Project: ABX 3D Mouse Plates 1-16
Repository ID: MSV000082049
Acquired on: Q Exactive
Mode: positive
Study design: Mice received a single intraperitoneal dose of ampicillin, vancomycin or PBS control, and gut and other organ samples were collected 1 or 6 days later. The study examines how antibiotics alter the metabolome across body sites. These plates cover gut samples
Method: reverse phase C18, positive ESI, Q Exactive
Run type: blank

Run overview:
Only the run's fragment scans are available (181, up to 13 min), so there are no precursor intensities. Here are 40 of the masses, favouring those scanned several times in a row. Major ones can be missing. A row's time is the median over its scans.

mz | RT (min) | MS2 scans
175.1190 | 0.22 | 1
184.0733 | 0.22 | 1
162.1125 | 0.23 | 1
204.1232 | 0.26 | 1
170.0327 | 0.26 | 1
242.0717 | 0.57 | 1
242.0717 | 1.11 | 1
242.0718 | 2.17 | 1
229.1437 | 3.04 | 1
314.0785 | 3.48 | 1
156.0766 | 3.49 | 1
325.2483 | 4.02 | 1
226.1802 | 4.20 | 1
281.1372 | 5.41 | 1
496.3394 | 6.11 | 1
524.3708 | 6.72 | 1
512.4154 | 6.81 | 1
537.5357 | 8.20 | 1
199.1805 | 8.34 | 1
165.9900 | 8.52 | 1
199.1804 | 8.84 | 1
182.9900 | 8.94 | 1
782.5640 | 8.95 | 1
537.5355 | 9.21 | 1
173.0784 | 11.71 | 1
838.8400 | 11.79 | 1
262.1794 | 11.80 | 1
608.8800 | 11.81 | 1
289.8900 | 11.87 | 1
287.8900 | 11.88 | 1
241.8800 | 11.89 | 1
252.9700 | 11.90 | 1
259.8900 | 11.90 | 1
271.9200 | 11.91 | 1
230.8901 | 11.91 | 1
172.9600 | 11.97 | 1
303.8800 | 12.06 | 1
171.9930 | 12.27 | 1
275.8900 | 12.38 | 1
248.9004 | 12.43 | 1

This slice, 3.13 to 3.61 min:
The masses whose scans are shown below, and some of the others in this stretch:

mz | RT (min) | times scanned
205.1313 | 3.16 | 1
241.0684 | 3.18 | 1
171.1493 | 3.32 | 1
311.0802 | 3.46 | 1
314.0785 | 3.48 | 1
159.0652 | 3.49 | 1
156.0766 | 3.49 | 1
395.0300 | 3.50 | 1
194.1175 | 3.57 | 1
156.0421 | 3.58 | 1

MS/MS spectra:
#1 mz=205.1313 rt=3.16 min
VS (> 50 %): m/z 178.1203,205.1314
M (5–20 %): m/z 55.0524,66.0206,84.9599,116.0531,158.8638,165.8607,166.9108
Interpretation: Tentative composition C10H18N2NaO+.
Peak formulas, by exact mass:
- 178.1203 C9H17NNaO+
- 205.1314 precursor

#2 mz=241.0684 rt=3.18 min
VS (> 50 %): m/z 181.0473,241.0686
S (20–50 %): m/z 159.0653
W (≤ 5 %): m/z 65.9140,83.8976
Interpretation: Tentatively triacetin, CC(=O)OCC(COC(C)=O)OC(C)=O (C9H14O6, [M+Na]+).
Peak formulas, by exact mass:
- 159.0653 C7H11O4+
- 181.0473 C7H10NaO4+
- 241.0686 precursor
Candidates for C9H14O6 [M+Na]+, with the chance of each:
- triacetin, CC(=O)OCC(COC(C)=O)OC(C)=O, p=50%
- dimethyl 3-acetyloxypentanedioate, COC(=O)CC(CC(=O)OC)OC(C)=O, p=5%
- something else, p=45%

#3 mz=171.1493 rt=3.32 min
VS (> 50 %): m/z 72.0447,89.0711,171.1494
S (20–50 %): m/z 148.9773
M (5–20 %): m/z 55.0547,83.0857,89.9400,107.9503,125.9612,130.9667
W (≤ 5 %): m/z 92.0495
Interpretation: Tentatively 3-Cyclohexyl-1,1-dimethylurea, CN(C)C(=O)NC1CCCCC1 (C9H18N2O, [M+H]+).
Peak formulas, by exact mass:
- 55.0547 C4H7+
- 72.0447 C3H6NO+
- 83.0857 C6H11+
- 89.0711 C3H9N2O+
- 171.1494 precursor
Candidates for C9H18N2O [M+H]+, with the chance of each:
- 3-Cyclohexyl-1,1-dimethylurea, CN(C)C(=O)NC1CCCCC1, p=57%
- something else, p=43%

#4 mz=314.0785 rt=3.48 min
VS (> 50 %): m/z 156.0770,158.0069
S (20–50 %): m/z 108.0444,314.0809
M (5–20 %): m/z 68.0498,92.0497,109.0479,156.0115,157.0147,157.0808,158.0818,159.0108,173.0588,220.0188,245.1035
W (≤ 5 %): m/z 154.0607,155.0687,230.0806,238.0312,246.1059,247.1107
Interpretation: Low-mass fragments fit 158.0818 C7H12NO3+, 156.0770 C6H10N3O2+, 108.0444 C6H6NO+, 92.0497 C6H6N+, 68.0498 C4H6N+. No formula scored well. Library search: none.

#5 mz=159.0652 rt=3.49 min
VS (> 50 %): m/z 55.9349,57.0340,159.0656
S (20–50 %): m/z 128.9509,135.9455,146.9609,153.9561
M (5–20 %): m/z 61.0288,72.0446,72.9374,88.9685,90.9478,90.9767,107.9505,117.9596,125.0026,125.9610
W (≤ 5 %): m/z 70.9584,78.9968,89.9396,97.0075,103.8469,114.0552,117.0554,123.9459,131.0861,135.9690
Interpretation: Tentative composition C7H11O4+.

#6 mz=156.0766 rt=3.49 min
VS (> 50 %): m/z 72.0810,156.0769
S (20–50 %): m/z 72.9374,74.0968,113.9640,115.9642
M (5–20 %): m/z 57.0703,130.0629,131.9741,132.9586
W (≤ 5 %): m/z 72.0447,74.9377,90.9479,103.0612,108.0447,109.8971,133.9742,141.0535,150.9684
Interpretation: Tentative composition C6H10N3O2+. This scan alone may not settle the call.

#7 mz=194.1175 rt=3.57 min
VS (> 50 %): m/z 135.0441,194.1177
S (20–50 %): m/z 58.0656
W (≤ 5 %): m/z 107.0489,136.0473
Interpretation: Tentatively (4-carboxyphenyl)methyl-trimethylazanium, C[N+](C)(C)Cc1ccc(C(=O)O)cc1 (C11H16NO2, [M]+).
Peak formulas, by exact mass:
- 58.0656 C3H8N+
- 107.0489 C7H7O+
- 135.0441 C8H7O2+
- 194.1177 precursor
Candidates for C11H16NO2 [M]+, with the chance of each:
- (4-carboxyphenyl)methyl-trimethylazanium, C[N+](C)(C)Cc1ccc(C(=O)O)cc1, p=58%
- (3-carboxyphenyl)methyl-trimethylazanium, C[N+](C)(C)Cc1cccc(C(=O)O)c1, p=6%
- something else, p=36%

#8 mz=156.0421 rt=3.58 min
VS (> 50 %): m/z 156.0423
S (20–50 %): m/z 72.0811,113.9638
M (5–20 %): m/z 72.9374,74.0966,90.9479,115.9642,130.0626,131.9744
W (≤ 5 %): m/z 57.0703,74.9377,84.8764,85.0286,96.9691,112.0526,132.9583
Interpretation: Low-mass fragments fit 72.0811 C4H10N+. No formula scored well. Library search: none.

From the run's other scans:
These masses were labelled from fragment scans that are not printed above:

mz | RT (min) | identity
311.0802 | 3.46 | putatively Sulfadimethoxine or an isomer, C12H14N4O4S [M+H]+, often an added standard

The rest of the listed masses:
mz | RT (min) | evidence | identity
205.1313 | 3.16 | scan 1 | tentatively C10H18N2NaO+
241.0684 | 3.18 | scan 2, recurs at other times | tentatively triacetin, C9H14O6 [M+Na]+ (perhaps background, or a peak's tail)
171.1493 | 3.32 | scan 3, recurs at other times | tentatively 3-Cyclohexyl-1,1-dimethylurea, C9H18N2O [M+H]+ (perhaps background, or a peak's tail)
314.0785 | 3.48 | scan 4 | unlabelled
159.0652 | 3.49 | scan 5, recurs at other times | tentatively C7H11O4+ (perhaps background, or a peak's tail)
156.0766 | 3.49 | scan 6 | tentatively C6H10N3O2+
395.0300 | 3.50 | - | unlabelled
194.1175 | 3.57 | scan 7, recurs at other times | tentatively (4-carboxyphenyl)methyl-trimethylazanium, C11H16NO2 [M]+, usually a lab contaminant (perhaps background, or a peak's tail)
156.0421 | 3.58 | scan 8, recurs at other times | unlabelled (perhaps background, or a peak's tail)